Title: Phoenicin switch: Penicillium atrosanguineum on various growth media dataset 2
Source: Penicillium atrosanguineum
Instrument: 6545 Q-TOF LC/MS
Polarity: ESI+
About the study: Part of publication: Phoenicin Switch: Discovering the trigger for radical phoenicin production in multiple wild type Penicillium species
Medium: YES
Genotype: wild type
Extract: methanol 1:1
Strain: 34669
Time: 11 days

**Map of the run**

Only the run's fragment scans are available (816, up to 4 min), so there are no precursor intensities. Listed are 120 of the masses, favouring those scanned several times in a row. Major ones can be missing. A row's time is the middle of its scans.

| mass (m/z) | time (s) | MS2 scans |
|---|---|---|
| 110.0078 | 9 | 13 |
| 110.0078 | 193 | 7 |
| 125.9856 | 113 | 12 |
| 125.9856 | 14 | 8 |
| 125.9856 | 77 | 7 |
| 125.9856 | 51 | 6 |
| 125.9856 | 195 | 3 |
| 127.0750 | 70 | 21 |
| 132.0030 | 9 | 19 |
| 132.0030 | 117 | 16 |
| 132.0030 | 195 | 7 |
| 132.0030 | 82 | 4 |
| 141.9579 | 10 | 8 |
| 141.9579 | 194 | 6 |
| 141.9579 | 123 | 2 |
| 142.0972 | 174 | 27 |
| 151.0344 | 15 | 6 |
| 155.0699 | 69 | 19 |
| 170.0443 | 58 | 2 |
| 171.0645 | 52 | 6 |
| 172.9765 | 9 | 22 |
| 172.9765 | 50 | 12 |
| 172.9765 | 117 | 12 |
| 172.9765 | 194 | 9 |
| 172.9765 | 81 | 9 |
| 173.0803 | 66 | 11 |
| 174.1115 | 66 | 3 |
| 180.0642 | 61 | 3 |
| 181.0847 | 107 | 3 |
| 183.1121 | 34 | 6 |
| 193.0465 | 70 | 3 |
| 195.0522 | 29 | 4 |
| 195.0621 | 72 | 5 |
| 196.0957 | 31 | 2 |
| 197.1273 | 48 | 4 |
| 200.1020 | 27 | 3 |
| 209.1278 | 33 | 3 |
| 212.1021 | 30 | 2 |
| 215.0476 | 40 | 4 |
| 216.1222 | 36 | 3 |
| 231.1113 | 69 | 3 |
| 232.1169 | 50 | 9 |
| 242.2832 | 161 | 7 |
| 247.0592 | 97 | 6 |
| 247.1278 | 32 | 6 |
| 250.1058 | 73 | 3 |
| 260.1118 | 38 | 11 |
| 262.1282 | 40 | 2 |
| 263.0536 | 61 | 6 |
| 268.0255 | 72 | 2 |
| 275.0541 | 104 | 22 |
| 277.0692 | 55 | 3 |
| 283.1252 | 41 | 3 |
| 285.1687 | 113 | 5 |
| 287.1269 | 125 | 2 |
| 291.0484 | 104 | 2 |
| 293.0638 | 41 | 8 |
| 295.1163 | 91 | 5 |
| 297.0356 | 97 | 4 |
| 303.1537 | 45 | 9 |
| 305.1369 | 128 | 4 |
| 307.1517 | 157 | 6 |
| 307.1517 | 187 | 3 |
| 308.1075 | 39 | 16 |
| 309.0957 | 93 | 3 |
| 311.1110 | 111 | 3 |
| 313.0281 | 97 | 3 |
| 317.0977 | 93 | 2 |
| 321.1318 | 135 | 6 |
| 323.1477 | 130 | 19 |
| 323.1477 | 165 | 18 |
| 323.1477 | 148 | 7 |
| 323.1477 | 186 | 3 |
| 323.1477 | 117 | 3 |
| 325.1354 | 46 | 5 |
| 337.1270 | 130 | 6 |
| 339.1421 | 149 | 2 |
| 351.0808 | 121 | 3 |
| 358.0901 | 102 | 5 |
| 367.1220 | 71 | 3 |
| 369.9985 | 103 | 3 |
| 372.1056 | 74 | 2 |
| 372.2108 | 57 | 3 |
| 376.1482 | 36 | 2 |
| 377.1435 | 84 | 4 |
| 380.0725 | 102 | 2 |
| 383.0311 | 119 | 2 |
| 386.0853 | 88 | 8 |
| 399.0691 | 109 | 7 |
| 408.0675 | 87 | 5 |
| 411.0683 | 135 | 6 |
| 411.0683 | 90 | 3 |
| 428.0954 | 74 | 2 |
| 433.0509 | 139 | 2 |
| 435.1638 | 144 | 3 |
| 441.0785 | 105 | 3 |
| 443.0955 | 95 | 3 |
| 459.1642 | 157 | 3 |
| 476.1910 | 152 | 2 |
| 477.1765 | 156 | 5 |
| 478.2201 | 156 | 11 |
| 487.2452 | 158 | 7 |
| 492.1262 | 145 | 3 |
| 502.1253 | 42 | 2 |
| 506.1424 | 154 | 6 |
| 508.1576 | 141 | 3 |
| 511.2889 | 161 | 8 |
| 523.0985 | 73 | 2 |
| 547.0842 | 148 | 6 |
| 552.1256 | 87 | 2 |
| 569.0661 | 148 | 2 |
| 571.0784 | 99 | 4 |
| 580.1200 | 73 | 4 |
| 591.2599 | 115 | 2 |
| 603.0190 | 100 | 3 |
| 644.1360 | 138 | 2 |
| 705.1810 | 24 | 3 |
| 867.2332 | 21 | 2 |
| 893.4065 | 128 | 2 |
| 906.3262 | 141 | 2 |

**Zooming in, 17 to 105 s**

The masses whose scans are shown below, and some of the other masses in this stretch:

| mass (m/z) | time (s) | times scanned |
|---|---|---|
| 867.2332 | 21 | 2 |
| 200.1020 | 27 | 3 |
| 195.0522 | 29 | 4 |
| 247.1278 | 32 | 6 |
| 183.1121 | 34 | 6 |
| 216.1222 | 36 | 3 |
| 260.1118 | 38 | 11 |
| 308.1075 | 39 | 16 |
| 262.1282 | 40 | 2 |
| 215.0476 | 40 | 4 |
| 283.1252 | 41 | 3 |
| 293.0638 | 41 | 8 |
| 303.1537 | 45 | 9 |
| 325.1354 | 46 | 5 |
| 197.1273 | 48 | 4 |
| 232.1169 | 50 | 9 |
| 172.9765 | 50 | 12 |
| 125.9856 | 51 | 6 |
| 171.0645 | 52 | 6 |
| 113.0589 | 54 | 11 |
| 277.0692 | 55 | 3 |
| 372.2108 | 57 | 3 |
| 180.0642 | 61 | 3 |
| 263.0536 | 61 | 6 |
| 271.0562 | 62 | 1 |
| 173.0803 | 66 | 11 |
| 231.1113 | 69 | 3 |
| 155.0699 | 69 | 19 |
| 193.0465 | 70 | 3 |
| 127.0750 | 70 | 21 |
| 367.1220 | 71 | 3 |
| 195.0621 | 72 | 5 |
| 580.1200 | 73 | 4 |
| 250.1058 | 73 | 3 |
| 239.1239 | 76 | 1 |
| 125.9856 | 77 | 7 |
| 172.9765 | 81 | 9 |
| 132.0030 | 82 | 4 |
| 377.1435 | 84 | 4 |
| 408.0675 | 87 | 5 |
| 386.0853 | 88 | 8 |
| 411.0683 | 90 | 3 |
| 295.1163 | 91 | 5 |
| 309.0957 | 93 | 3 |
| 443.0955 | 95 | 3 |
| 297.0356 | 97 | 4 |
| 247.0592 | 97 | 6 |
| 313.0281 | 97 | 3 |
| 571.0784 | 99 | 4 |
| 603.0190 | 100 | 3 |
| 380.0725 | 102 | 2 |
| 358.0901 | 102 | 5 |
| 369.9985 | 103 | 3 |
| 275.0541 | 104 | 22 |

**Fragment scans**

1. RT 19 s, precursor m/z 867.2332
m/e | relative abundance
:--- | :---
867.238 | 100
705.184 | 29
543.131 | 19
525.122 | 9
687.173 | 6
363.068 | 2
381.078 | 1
Precursor loses C6H10O5 to 705.184, C6H12O6 to 687.173, C12H20O10 to 543.131. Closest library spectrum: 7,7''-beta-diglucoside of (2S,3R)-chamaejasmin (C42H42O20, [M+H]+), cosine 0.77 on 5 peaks; too weak to name it.

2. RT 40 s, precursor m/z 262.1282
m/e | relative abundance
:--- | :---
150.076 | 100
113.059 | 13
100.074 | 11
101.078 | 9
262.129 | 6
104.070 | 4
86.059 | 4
Precursor loses C6H10O5 to 100.074. C11H20NO6+; most likely C11H19NO6 as [M+H]+. No structure assigned. A better scan would help confirm this. (p = 0.82)

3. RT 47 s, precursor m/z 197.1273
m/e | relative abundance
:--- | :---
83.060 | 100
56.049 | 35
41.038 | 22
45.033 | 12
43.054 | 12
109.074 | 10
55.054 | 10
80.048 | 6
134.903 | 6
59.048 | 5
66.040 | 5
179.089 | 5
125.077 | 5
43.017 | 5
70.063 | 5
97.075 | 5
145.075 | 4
C10H17N2O2+; most likely C10H16N2O2 as [M+H]+. No structure assigned. (p = 0.94) Likely class: Carboxylic acids and derivatives.

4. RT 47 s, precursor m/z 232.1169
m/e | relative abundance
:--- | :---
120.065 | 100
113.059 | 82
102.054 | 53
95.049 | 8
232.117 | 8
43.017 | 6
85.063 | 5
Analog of hexanoylhomoserine (CCCCCC(=O)NC(CCO)C(=O)O); mass difference +13.9793, +O -H2. That gives C10H17NO5 ([M+H]+). Likely change: CH2 oxidized to a carbonyl. The link is tentative.

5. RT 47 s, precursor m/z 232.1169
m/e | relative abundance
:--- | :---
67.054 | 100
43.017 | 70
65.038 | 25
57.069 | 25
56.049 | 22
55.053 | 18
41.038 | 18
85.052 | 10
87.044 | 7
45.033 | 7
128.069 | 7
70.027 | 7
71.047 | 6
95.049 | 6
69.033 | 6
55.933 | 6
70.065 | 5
Fragment formulas: 67.054 C5H7+, 65.038 C5H5+, 57.069 C4H9+, 56.049 C3H6N+, 55.053 C4H7+, 43.017 C2H3O+. C10H18NO5+; most likely C10H17NO5 as [M+H]+. No structure assigned. (p = 0.95).
Chance of each structure for C10H17NO5 [M+H]+: CC(=CC(=O)N(O)CCCC(=O)O)CCO (in silico), p=0.15; none of these, p=0.85

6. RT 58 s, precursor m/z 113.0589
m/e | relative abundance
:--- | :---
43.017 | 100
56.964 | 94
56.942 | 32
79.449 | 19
Best ion formula, uncertain: C6H9O2+. Some main peaks are unassigned, so the spectrum may be mixed.

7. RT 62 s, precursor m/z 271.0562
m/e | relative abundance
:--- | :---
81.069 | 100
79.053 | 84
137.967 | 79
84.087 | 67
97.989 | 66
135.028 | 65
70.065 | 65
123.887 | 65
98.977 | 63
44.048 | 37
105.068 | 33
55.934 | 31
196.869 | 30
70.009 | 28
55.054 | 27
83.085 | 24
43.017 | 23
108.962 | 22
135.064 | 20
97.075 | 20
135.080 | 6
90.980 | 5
Fragments with one fitting formula: 83.085 C6H11+, 70.065 C4H8N+, 55.054 C4H7+, 44.048 C2H6N+, 43.017 C2H3O+. Often a marker: 70.065 (proline immonium); isomers are possible. Candidate ion formulas, none certain: C10H11N2O7+, score 0.21.

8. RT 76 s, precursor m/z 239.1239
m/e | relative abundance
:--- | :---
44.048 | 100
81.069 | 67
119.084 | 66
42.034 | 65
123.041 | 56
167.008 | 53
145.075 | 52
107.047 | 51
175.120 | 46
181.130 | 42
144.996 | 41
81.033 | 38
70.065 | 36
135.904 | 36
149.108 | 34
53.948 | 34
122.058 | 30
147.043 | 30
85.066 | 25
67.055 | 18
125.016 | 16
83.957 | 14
Fragments with one fitting formula: 70.065 C4H8N+, 44.048 C2H6N+, 42.034 C2H4N+. Often a marker: 70.065 (proline immonium); isomers are possible.

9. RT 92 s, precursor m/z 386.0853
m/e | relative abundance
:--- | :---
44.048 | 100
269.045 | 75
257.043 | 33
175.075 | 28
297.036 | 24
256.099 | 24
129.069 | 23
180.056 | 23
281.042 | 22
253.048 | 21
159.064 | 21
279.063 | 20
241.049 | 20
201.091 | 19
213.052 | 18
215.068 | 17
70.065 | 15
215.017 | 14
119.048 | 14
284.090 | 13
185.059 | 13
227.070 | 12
Precursor loses C5H7NO3 to 257.043. Peaks explained: 269.045 C15H9O5+, 257.043 C14H9O5+, 44.048 C2H6N+. Best ion formula, uncertain: C19H16NO8+. (p = 0.62)

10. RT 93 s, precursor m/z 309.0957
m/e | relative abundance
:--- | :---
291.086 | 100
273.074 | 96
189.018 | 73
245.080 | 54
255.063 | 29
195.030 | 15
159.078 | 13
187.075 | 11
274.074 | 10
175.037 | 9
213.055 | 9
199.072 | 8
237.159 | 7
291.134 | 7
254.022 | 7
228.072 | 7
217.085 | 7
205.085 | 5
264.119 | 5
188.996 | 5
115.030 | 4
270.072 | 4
Precursor loses H2O to 291.086, 2 H2O to 273.074, 3 H2O to 255.063, CH2O2 + H2O to 245.080. C15H17O7+; most likely C15H16O7 as [M+H]+. No structure assigned. A better scan would help confirm this. (p = 0.74)

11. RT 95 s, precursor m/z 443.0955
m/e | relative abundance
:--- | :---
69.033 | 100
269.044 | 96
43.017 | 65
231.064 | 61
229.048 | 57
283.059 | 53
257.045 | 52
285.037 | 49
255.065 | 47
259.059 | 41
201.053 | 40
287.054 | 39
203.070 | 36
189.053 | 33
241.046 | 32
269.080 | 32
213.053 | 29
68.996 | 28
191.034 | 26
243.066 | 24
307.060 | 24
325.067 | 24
Fragments: 269.044 C15H9O5+, 69.033 C4H5O+. C22H19O10+; most likely C22H18O10 as [M+H]+. No structure assigned. (p = 0.89)

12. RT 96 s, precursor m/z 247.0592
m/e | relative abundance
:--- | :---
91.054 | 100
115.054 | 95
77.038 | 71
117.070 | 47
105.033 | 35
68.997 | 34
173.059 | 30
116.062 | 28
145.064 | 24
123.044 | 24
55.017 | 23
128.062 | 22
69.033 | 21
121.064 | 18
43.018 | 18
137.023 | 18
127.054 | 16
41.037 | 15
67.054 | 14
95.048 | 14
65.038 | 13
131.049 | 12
Precursor loses C2H2O3 to 173.059. C13H11O5+; most likely C13H10O5 as [M+H]+. No structure assigned. (p = 0.80).
Chance of each structure for C13H10O5 [M+H]+: 7,8-dihydroxy-3,9-dimethylpyrano[4,3-b][1]benzofuran-1-one, Cc1cc2oc3cc(O)c(O)c(C)c3c2c(=O)o1, p=0.09; 6,7-dihydroxy-3,8-dimethylpyrano[4,3-b][1]benzofuran-1-one, Cc1cc2oc3c(O)c(O)c(C)cc3c2c(=O)o1, p=0.05; Citromycin, Cc1cc(=O)c2c(o1)-c1cc(O)c(O)cc1OC2, p=0.03; none of these, p=0.83

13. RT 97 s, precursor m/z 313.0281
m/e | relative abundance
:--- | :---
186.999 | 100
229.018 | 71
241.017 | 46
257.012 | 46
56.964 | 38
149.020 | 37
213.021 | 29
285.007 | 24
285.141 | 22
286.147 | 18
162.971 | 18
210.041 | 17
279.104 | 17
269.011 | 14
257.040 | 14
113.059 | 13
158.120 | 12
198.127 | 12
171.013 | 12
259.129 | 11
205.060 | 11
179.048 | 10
Composition C14H10NaO7+; not identified further. A better scan would help confirm this. Some main peaks are unassigned, so the spectrum may be mixed.

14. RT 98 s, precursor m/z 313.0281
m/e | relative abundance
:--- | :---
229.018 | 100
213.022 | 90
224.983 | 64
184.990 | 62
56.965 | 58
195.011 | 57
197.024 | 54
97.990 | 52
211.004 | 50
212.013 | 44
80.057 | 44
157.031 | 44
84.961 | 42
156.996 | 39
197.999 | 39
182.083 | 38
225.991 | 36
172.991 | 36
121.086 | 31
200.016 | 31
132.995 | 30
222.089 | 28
Unknown.

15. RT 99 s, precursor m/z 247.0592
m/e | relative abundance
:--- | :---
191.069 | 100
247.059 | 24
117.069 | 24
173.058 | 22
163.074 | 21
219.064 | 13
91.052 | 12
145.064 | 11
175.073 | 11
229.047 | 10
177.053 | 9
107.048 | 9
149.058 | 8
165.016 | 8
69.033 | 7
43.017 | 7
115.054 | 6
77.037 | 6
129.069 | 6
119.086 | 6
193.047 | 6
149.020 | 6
Composition C13H11O5+; not identified further. (p = 0.96)

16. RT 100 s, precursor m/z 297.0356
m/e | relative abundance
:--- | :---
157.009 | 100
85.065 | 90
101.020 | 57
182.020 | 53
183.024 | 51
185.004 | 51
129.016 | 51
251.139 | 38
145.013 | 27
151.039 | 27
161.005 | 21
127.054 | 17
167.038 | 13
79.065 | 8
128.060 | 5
Best ion formula, uncertain: C14H10NaO6+. Another ion of the same compound would help confirm this.

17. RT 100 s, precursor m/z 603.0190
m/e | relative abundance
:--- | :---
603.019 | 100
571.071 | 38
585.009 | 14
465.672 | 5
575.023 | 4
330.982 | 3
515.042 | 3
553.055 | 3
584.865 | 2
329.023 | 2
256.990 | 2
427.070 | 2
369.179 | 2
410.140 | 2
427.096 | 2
Precursor loses H2O to 585.009, CO to 575.023.

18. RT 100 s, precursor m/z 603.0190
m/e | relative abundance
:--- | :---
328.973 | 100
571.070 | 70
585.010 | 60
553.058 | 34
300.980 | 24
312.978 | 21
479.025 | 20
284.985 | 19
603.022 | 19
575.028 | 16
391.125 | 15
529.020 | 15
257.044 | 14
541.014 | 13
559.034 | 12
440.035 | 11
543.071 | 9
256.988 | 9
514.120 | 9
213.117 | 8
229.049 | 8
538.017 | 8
Precursor loses H2O to 585.010, CO to 575.028, C2H2O3 to 529.020.

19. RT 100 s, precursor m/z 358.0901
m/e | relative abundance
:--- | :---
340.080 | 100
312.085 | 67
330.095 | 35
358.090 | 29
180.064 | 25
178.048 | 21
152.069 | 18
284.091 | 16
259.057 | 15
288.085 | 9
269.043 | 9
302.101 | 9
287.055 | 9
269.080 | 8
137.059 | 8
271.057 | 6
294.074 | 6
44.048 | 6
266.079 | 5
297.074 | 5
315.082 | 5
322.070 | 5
Fragment formulas: 340.080 C18H14NO6+, 330.095 C17H16NO6+, 312.085 C17H14NO5+, 180.064 C9H10NO3+. C18H16NO7+; most likely C18H15NO7 as [M+H]+. No structure assigned. (p = 0.92)

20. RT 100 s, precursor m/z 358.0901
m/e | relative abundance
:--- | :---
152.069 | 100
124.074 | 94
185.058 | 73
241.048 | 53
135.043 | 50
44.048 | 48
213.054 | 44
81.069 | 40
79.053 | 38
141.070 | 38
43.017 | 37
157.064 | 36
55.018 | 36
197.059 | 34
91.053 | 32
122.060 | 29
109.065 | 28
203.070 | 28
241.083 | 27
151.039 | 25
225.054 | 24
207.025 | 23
Composition C18H16NO7+; not identified further. A better scan would help confirm this. (p = 0.96)

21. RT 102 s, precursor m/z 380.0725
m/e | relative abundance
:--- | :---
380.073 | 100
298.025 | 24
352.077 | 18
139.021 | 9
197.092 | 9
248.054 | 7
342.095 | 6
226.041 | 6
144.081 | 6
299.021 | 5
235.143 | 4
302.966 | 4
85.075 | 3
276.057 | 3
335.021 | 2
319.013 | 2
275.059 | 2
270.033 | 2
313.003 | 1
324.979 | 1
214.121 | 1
Elutes with scan 19, and together they fit one molecule, C18H15NO7, as [M+H]+ there and [M+Na]+ here. That would make the ion C18H15NNaO7+.

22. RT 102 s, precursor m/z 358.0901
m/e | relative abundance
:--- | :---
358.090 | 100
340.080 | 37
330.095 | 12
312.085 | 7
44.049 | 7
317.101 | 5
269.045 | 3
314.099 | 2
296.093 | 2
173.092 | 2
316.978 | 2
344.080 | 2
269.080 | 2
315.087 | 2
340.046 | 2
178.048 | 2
Assigned product ions: 340.080 C18H14NO6+, 330.095 C17H16NO6+, 314.099 C17H16NO5+, 312.085 C17H14NO5+, 269.045 C15H9O5+, 44.049 C2H6N+. Composition C18H16NO7+; not identified further. (p = 0.98)

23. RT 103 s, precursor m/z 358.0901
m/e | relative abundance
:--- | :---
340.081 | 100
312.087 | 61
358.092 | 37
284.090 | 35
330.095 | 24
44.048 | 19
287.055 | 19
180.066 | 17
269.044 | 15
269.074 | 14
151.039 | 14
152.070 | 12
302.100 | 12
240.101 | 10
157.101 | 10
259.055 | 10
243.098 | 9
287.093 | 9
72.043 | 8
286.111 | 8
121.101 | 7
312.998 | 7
Precursor loses H2O to 340.081, CO to 330.095, CH2O2 to 312.087, C2H2O3 to 284.090. Fragments: 340.081 C18H14NO6+, 312.087 C17H14NO5+. C18H16NO7+; most likely C18H15NO7 as [M+H]+. No structure assigned. (p = 0.89)

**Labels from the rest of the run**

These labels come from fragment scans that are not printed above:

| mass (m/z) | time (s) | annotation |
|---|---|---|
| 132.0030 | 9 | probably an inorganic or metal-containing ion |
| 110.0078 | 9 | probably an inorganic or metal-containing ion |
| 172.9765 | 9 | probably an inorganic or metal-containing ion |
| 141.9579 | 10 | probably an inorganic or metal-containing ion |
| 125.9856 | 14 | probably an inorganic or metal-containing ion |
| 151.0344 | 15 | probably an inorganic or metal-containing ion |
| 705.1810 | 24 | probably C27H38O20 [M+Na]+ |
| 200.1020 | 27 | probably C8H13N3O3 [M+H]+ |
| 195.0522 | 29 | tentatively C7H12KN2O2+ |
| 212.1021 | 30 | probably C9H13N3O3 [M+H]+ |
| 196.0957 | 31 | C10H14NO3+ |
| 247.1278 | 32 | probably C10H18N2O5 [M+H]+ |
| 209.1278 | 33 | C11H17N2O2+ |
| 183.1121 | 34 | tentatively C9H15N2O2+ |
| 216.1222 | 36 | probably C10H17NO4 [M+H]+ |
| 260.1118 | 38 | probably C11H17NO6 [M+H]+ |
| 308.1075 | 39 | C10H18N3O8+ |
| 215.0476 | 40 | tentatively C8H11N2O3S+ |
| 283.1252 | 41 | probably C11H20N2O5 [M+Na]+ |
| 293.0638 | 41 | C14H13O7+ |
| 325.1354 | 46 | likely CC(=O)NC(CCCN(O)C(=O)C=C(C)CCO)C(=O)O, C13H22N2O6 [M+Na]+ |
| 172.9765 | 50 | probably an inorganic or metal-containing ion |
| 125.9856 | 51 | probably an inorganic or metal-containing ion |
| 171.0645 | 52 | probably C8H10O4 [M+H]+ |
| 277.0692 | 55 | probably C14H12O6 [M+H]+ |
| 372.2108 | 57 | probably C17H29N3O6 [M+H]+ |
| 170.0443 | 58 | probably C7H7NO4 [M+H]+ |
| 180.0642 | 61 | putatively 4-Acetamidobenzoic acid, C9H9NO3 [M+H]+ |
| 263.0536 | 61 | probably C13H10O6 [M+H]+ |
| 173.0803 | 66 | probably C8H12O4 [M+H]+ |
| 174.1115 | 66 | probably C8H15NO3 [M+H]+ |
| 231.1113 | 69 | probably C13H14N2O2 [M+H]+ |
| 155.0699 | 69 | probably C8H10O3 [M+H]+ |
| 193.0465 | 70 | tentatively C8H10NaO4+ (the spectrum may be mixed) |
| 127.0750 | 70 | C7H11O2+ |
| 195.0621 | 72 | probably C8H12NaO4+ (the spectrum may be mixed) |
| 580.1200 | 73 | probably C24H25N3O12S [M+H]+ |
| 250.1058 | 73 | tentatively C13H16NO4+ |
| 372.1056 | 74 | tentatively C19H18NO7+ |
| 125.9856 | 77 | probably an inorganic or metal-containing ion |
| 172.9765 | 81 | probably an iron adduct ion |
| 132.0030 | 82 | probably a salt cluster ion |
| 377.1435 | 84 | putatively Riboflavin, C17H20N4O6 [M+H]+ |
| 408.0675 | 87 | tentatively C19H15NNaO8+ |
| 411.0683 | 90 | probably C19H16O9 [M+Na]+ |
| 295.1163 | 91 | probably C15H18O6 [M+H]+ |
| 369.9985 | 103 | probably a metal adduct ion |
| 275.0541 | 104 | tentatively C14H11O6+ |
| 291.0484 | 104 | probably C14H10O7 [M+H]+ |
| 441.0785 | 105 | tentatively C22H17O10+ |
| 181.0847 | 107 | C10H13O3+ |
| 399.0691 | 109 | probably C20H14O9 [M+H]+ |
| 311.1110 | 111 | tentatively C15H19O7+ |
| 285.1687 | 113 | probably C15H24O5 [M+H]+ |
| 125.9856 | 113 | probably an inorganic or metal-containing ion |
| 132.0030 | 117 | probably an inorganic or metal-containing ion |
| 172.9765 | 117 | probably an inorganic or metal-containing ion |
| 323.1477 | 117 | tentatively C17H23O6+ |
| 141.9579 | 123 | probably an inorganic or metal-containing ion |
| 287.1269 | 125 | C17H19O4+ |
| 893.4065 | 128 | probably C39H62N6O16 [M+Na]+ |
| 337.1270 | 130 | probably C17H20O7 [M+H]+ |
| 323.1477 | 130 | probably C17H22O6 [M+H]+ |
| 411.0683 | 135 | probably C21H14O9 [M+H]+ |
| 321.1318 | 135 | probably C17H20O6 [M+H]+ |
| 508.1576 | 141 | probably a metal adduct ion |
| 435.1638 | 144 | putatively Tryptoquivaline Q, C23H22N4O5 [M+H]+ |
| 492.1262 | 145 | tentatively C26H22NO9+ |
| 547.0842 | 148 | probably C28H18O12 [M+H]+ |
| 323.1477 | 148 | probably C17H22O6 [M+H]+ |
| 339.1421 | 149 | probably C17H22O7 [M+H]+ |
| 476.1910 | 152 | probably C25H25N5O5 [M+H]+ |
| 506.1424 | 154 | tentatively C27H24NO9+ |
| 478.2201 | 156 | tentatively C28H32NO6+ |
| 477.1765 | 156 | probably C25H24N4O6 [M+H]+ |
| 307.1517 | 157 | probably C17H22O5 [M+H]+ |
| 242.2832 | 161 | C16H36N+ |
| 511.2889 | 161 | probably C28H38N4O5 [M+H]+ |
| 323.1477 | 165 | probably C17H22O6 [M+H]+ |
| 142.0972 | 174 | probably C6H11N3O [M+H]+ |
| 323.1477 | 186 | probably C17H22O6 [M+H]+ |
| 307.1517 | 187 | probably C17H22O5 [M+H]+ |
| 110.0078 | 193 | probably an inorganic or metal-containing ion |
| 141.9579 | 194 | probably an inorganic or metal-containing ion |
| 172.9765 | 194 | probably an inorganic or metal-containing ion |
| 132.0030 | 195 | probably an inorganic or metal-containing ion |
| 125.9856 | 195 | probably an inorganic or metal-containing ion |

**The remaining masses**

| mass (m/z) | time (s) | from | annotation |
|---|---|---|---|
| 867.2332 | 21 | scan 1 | no label |
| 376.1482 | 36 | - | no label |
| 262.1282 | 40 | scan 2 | probably C11H19NO6 [M+H]+ |
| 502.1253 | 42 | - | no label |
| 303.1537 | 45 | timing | probably [M+H]+ of the molecule that gives 325.1354 (likely CC(=O)NC(CCCN(O)C(=O)C=C(C)CCO)C(=O)O) |
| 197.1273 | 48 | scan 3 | probably C10H16N2O2 [M+H]+ |
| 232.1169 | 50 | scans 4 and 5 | probably C10H17NO5 [M+H]+ |
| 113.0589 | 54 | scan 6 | tentatively C6H9O2+ (the spectrum may be mixed) |
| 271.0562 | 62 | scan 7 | no label |
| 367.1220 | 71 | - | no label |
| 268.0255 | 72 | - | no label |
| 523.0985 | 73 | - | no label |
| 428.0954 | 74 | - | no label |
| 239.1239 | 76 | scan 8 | no label |
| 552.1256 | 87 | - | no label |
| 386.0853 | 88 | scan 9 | tentatively C19H16NO8+ |
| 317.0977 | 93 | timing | probably [M+Na]+ of the molecule that gives 295.1163 (C15H18O6) |
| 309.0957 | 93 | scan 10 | probably C15H16O7 [M+H]+ |
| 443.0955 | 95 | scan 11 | probably C22H18O10 [M+H]+ |
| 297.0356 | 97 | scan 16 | tentatively C14H10NaO6+ |
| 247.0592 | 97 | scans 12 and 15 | probably C13H10O5 [M+H]+ |
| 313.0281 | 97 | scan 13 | probably C14H10NaO7+ (the spectrum may be mixed) |
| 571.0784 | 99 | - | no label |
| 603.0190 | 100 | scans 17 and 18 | no label |
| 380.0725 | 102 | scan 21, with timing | probably [M+Na]+ of the molecule that gives 358.0901 (C18H15NO7) |
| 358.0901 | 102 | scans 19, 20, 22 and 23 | probably C18H15NO7 [M+H]+ |
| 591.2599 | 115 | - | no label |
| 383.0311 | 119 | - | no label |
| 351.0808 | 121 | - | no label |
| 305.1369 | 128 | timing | probably [M+H-H2O]+ of the molecule that gives 323.1477 (C17H22O6) |
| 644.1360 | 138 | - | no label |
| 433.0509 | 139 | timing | probably [M+Na]+ of the molecule that gives 411.0683 (C21H14O9) |
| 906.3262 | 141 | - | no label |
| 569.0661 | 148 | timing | probably [M+Na]+ of the molecule that gives 547.0842 (C28H18O12) |
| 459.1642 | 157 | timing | probably [M+H-H2O]+ of the molecule that gives 477.1765 (C25H24N4O6) |
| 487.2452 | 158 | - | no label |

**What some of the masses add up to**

- At 46 s, 2 masses probably come from one molecule, likely CC(=O)NC(CCCN(O)C(=O)C=C(C)CCO)C(=O)O (C13H22N2O6): 325.1354 [M+Na]+ and 303.1537 [M+H]+.
- At 91 s, 2 masses probably come from one molecule, C15H18O6: 295.1163 [M+H]+ and 317.0977 [M+Na]+.
- At 102 s, 2 masses probably come from one molecule, C18H15NO7: 358.0901 [M+H]+ and 380.0725 [M+Na]+.
- At 130 s, 2 masses probably come from one molecule, C17H22O6: 323.1477 [M+H]+ and 305.1369 [M+H-H2O]+.
- At 135 s, 2 masses probably come from one molecule, C21H14O9: 411.0683 [M+H]+ and 433.0509 [M+Na]+.
- At 148 s, 2 masses probably come from one molecule, C28H18O12: 547.0842 [M+H]+ and 569.0661 [M+Na]+.
- At 156 s, 2 masses probably come from one molecule, C25H24N4O6: 477.1765 [M+H]+ and 459.1642 [M+H-H2O]+.